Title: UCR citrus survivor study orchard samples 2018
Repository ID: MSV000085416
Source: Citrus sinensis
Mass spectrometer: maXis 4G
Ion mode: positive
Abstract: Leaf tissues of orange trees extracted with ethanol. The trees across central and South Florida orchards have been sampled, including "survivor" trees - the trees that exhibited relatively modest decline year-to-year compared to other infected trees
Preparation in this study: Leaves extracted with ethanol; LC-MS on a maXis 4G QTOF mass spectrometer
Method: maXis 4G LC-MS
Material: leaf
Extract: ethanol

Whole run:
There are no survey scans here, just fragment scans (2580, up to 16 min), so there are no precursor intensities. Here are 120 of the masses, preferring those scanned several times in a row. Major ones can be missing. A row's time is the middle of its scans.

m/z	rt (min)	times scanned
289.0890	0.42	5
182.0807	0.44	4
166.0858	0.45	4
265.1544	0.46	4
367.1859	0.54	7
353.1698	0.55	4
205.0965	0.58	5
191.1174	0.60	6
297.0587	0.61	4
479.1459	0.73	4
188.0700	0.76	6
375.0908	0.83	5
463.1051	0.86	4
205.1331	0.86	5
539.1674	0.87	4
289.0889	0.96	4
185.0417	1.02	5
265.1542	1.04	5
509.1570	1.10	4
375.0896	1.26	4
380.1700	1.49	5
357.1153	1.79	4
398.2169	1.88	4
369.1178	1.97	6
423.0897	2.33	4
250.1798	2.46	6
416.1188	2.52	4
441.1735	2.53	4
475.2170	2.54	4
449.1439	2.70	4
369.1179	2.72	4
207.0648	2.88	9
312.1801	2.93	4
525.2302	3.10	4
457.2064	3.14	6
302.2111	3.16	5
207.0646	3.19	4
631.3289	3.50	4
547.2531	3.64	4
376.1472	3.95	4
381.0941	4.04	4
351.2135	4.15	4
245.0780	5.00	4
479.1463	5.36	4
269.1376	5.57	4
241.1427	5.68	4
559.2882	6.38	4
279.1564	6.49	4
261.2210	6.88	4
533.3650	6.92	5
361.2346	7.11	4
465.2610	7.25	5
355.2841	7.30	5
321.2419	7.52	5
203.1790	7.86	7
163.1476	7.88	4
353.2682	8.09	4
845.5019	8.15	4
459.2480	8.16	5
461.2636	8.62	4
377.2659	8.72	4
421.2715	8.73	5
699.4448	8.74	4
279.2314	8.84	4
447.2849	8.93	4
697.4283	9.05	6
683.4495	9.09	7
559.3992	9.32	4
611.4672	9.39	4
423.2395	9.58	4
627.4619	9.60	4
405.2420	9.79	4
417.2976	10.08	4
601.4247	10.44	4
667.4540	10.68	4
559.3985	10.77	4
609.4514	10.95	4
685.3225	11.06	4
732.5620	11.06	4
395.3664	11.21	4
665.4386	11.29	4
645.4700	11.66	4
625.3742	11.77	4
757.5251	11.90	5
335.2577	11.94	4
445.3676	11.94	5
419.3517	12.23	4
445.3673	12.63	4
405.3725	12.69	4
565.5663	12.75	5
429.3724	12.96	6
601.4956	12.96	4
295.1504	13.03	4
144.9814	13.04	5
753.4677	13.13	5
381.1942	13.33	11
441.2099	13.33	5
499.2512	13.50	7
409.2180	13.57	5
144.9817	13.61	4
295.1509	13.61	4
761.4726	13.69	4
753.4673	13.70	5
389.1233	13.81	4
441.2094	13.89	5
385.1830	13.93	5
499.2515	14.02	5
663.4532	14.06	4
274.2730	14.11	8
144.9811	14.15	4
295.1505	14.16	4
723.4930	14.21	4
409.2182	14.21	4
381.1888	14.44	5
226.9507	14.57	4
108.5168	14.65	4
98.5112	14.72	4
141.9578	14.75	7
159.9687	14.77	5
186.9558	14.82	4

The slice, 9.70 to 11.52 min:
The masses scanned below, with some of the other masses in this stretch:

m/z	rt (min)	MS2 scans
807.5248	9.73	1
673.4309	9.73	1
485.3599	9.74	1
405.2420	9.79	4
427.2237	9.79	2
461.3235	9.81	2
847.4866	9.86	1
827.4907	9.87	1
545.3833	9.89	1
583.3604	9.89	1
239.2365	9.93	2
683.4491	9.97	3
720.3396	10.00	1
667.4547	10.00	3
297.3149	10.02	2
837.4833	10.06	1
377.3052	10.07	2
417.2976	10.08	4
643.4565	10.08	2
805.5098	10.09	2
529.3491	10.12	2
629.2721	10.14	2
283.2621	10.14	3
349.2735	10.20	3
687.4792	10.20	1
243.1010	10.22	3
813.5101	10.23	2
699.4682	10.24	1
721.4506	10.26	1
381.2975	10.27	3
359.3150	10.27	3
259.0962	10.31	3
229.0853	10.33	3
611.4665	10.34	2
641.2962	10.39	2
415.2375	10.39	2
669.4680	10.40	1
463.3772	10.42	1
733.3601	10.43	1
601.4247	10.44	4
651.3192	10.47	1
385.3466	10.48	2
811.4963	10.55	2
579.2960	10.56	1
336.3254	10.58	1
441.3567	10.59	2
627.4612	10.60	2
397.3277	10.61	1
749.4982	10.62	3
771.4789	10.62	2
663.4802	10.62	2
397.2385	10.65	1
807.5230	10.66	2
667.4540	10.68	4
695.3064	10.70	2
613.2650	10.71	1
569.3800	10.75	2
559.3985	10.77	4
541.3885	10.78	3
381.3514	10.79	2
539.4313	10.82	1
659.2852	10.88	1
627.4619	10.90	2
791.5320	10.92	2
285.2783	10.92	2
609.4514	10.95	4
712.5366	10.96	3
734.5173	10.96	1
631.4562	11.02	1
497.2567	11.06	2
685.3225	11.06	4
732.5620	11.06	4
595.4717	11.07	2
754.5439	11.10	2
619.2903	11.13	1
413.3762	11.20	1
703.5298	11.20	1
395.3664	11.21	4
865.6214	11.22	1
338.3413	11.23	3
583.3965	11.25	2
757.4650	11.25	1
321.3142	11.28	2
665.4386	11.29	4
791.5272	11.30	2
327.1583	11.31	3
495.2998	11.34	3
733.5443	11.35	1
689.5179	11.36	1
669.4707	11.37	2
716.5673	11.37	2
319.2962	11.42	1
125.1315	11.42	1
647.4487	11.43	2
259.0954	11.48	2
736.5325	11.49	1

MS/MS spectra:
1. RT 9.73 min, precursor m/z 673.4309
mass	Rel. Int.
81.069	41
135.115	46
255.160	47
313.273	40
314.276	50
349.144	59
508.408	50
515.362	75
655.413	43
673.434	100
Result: Small ions: 81.069 C6H9+.

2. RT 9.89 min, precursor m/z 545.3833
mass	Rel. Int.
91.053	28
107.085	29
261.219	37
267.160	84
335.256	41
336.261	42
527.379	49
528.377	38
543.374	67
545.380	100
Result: Small ions: 107.085 C8H11+, 91.053 C7H7+. Commonly read as 91.053 (benzyl or tropylium), though other structures fit.

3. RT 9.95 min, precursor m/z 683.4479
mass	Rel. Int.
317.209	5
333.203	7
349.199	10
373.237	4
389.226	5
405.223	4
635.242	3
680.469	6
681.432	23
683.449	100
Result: Tentative composition C39H64NaO8+.

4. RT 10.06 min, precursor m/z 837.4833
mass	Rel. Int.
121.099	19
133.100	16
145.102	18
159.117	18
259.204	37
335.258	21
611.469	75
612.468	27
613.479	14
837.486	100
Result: Small ions: 159.117 C12H15+, 133.100 C10H13+.

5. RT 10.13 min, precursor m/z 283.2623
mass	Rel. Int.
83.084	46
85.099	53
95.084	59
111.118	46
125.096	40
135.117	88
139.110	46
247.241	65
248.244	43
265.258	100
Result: Mass differences fit 2 H2O to 247.241. The ion is C18H35O2+. Much of the strong signal is not assigned to this ion.

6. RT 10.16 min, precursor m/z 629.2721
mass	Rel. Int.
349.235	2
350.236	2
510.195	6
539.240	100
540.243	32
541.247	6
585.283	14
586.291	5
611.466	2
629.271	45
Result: Mass differences fit CO2 to 585.283. C36H38N4NaO5+; most likely C36H38N4O5 as [M+Na]+. No structure assigned.

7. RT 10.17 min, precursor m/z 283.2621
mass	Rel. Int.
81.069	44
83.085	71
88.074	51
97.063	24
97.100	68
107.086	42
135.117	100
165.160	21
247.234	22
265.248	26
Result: The ion is C18H35O2+.

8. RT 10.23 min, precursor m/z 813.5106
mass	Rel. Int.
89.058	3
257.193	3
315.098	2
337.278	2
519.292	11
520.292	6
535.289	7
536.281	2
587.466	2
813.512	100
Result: Tentative composition C45H74NaO11+. A better scan would help confirm this.

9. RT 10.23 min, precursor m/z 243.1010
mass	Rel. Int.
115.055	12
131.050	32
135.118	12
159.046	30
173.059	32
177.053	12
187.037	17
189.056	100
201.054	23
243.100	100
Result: Mass differences fit C3H6 to 201.054, C4H8 to 187.037. The ion is C15H15O3+.

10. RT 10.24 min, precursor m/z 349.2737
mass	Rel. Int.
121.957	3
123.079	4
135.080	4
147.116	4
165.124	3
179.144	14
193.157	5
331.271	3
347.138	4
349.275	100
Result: Small ions: 147.116 C11H15+, 135.080 C9H11O+.

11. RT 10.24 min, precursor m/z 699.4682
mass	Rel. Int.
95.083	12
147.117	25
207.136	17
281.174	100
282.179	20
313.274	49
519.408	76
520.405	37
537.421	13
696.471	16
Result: Small ions: 147.117 C11H15+.

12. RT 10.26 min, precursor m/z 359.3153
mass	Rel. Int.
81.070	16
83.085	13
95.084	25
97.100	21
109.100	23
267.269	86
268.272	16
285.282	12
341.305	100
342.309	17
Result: The ion is C21H43O4+. A better scan would help confirm this.

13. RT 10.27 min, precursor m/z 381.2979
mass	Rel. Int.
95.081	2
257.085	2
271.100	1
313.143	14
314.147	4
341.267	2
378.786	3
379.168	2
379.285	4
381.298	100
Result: The ion is C21H42NaO4+. Another ion of the same compound would help confirm this.

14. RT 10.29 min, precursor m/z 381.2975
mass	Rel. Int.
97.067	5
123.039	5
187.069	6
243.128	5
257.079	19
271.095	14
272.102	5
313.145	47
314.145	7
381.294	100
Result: The ion is C21H42NaO4+. Another ion of the same compound would help confirm this.

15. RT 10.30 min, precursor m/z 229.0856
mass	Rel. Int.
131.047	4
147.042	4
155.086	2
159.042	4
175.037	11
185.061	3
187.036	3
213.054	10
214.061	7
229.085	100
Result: Mass differences fit C2H2O3 to 155.086. Tentative composition C14H13O3+. This spectrum alone may not be enough to confirm it.
Possible structures for C14H12O3 [M+H]+ (probability): Seselin, CC1(C)C=Cc2c(ccc3ccc(=O)oc23)O1 (0.10); Xanthyletin, CC1(C)C=Cc2cc3ccc(=O)oc3cc2O1 (0.06); other (0.84)

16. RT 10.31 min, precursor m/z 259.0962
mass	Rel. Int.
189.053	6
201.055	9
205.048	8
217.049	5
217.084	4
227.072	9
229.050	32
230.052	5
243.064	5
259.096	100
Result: Mass differences fit C3H6 to 217.049. Formula candidates: C15H15O4+, score 0.94.

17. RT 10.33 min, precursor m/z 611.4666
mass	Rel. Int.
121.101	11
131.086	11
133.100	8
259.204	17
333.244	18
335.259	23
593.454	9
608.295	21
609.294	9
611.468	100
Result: Mass differences fit H2O to 593.454. The ion is C39H63O5+. A better scan would help confirm this.

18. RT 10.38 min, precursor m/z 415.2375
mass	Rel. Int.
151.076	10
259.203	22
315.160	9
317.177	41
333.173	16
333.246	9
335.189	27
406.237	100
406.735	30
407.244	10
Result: No annotation.

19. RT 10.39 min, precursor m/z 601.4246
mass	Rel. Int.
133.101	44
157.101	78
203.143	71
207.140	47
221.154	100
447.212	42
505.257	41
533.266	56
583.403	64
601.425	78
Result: The ion is C40H57O4+. A better scan would help confirm this. Much of the strong signal is not assigned to this ion.

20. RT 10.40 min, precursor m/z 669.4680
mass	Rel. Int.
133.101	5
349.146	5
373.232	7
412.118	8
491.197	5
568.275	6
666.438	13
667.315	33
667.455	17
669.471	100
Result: Small ions: 133.101 C10H13+.

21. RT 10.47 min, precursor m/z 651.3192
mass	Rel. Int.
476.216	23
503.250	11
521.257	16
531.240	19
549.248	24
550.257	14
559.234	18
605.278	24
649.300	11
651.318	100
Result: C38H43N4O6+; most likely C38H42N4O6 as [M+H]+. No structure assigned. Class: Tetrapyrroles and derivatives.

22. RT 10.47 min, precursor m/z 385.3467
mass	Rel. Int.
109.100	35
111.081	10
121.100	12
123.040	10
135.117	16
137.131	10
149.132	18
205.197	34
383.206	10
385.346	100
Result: Tentative composition C27H45O+.

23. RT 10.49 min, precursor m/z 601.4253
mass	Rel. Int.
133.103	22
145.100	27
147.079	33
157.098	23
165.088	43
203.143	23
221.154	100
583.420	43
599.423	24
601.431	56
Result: No annotation.

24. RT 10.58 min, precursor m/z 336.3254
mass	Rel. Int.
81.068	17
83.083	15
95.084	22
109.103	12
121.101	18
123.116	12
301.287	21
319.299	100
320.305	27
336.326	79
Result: The ion is C22H42NO+.

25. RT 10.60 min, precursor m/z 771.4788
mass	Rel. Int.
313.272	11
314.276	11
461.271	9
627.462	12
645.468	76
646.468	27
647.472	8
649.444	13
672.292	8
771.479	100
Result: No annotation.

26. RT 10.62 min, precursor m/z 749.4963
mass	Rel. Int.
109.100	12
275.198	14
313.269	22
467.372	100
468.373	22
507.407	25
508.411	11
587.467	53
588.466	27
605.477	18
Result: Small ions: 109.100 C8H13+.

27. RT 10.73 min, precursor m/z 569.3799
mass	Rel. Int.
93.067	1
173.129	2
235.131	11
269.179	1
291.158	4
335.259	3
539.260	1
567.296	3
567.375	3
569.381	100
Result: The ion is C33H54NaO6+. Another ion of the same compound would help confirm this.

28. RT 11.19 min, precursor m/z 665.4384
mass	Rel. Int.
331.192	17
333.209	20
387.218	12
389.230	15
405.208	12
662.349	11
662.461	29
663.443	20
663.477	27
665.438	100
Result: No annotation.

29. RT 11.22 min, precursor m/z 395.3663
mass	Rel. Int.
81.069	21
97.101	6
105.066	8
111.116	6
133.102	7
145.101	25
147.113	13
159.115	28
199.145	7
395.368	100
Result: Small ions: 145.101 C11H13+, 111.116 C8H15+, 97.101 C7H13+.

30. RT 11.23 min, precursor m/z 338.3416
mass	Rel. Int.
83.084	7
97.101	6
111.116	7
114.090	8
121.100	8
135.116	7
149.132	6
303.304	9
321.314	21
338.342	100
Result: Mass differences fit NH3 to 321.314, H2O + NH3 to 303.304. A weak lead: FA 22:1 amide, C22H43NO, [M+H]+.

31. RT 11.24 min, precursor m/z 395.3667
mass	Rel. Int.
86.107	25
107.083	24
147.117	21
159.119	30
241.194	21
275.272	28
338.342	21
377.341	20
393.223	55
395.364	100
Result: Tentative composition C29H47+. A better scan would help confirm this. Much of the strong signal is not assigned to this ion.

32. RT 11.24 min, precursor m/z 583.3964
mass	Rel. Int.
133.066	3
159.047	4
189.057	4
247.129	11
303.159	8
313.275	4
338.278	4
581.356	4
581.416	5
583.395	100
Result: Unassigned.

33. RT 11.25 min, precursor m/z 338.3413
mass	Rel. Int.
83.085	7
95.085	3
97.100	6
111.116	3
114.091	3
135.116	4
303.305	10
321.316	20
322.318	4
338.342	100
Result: A weak lead: FA 22:1 amide, C22H43NO, [M+H]+.

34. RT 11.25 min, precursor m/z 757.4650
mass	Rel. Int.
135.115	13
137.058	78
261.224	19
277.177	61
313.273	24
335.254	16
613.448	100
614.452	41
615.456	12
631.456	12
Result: No annotation.

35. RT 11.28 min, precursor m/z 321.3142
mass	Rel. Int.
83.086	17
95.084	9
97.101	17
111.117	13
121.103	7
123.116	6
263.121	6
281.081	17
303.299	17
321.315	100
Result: The ion is C22H41O+.

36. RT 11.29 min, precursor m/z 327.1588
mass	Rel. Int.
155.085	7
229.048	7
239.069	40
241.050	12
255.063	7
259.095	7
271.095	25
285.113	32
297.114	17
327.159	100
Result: Mass differences fit C4H8 to 271.095, C5H8 to 259.095. The ion is C20H23O4+. A better scan would help confirm this.
Possible structures for C20H22O4 [M+H]+ (probability): Dentatin, C=CC(C)(C)c1c2c(c(OC)c3ccc(=O)oc13)C=CC(C)(C)O2 (0.22); C=CCc1cc(OC)c(O)c(-c2cc(CC=C)c(O)c(OC)c2)c1 (0.06); C=CCc1cc(O)c(O)c(-c2cc(CC=C)cc(OC)c2OC)c1 (0.06); Dehydrodieugenol, C=CCc1cc(OC)c(O)c(-c2cc(CC=C)cc(OC)c2O)c1 (0.06); other (0.60)

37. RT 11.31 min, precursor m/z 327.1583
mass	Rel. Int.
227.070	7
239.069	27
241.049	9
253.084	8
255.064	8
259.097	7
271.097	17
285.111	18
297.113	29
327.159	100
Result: Mass differences fit C3H6 to 285.111. C20H23O4+; most likely C20H22O4 as [M+H]+. No structure assigned.
Possible structures for C20H22O4 [M+H]+ (probability): Dentatin, C=CC(C)(C)c1c2c(c(OC)c3ccc(=O)oc13)C=CC(C)(C)O2 (0.29); C=CC(C)(C)c1c(OC)c2c(c3ccc(=O)oc13)OC(C)(C)C=C2 (0.17); other (0.54)

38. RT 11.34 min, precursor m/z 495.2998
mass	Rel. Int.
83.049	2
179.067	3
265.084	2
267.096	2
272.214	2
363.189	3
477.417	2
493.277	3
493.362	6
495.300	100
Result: The ion is C29H45NaO3P+. Another ion of the same compound would help confirm this.

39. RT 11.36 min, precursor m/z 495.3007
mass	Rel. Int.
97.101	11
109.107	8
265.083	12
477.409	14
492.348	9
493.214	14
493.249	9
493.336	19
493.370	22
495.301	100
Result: Small ions: 97.101 C7H13+.

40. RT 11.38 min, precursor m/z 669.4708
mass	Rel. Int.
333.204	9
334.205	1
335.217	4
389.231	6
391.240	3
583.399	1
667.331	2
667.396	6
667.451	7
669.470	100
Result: No annotation.

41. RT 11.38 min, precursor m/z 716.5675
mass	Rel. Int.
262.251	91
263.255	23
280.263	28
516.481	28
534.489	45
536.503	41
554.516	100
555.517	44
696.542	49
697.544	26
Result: Mass differences fit C6H10O5 to 554.516, C6H12O6 to 536.503. The ion is C40H78NO9+. A better scan would help confirm this.

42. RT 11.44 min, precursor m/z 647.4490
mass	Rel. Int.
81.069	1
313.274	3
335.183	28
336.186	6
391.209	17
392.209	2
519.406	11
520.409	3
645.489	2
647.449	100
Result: C36H64NaO8+; most likely C36H64O8 as [M+Na]+. No structure assigned.

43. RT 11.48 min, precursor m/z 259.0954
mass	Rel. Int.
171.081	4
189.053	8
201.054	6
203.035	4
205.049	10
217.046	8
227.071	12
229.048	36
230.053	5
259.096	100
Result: The ion is C15H15O4+. A better scan would help confirm this.
Possible structures for C15H14O4 [M+H]+ (probability): 4-methoxy-8,8-dimethylpyrano[2,3-f]chromen-2-one, COc1cc(=O)oc2c3c(ccc12)OC(C)(C)C=C3 (0.13); Alloxanthoxyletin, COc1cc2oc(=O)ccc2c2c1C=CC(C)(C)O2 (0.10); Xanthoxyletin, COc1c2c(cc3oc(=O)ccc13)OC(C)(C)C=C2 (0.09); 5-Methoxyseselin, COc1cc2c(c3oc(=O)ccc13)C=CC(C)(C)O2 (0.08); 5-methoxy-2,2-dimethylpyrano[3,2-h]chromen-9-one, COc1cc2ccc(=O)oc2c2c1C=CC(C)(C)O2 (0.04); other (0.56)

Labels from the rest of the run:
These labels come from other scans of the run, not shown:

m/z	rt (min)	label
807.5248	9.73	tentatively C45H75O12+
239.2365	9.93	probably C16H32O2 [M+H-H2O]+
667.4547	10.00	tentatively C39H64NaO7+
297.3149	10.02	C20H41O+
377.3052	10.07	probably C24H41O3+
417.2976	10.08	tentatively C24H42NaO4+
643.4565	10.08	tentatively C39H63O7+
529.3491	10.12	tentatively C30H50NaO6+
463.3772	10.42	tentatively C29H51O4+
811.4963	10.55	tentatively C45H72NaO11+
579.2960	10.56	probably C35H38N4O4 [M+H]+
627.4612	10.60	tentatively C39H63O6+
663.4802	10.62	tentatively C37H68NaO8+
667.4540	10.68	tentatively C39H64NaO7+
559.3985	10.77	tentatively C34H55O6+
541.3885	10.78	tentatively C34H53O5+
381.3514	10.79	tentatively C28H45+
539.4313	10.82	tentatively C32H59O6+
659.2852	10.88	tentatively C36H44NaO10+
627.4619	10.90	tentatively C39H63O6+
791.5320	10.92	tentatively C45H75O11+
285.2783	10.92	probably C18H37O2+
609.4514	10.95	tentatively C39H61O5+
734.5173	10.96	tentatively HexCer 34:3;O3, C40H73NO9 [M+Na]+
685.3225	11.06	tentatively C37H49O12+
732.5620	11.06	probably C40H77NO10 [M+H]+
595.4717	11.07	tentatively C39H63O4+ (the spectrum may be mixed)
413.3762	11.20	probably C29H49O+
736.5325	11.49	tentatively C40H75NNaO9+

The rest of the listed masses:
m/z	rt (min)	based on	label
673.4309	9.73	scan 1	unknown
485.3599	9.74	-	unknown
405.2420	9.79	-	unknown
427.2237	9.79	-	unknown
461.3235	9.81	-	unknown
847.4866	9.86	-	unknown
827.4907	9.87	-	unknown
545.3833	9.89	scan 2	unknown
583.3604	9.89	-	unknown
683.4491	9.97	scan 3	tentatively C39H64NaO8+
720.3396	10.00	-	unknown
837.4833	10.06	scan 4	unknown
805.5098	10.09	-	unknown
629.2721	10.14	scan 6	probably C36H38N4O5 [M+Na]+
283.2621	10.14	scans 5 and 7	probably C18H35O2+ (the spectrum may be mixed)
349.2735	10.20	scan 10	unknown
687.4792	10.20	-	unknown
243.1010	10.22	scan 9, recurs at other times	probably C15H15O3+ (perhaps background, or a peak's tail)
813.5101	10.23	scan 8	tentatively C45H74NaO11+
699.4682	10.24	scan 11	unknown
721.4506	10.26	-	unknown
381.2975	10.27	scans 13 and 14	probably C21H42NaO4+
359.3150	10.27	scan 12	probably C21H43O4+
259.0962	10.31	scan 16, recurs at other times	unknown (perhaps background, or a peak's tail)
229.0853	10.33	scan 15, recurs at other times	tentatively C14H13O3+ (perhaps background, or a peak's tail)
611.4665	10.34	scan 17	probably C39H63O5+
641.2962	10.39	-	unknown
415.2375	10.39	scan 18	unknown
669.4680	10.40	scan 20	unknown
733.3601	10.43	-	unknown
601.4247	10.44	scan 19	probably C40H57O4+ (the spectrum may be mixed)
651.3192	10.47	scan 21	probably C38H42N4O6 [M+H]+
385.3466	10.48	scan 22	tentatively C27H45O+
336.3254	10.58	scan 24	C22H42NO+
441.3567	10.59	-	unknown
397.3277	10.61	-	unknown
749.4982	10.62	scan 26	unknown
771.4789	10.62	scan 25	unknown
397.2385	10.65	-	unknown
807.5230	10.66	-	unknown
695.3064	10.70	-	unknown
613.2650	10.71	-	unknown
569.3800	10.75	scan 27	probably C33H54NaO6+
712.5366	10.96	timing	probably [M+H]+ of the molecule that gives 734.5173 (tentatively HexCer 34:3;O3)
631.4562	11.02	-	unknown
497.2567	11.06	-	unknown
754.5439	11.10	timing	probably [M+Na]+ of the molecule that gives 732.5620 (C40H77NO10)
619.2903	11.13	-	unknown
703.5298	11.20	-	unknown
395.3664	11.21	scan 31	tentatively C29H47+ (the spectrum may be mixed)
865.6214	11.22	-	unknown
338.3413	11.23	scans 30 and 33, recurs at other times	tentatively FA 22:1 amide, C22H43NO [M+H]+, usually a lab contaminant (perhaps background, or a peak's tail)
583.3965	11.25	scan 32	unknown
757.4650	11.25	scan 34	unknown
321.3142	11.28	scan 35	probably C22H41O+
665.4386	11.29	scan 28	unknown
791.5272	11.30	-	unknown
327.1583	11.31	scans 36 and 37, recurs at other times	probably C20H22O4 [M+H]+ (perhaps background, or a peak's tail)
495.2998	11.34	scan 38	probably C29H45NaO3P+
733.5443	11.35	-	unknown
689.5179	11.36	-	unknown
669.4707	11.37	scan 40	unknown
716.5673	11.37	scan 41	probably C40H78NO9+
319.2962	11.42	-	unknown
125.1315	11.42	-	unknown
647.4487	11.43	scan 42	probably C36H64O8 [M+Na]+
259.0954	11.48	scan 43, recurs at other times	probably C15H15O4+ (perhaps background, or a peak's tail)

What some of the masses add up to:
- At 10.96 min, 2 masses probably come from one molecule, tentatively HexCer 34:3;O3 (C40H73NO9): 734.5173 [M+Na]+ and 712.5366 [M+H]+.
- At 11.06 min, 2 masses probably come from one molecule, C40H77NO10: 732.5620 [M+H]+ and 754.5439 [M+Na]+.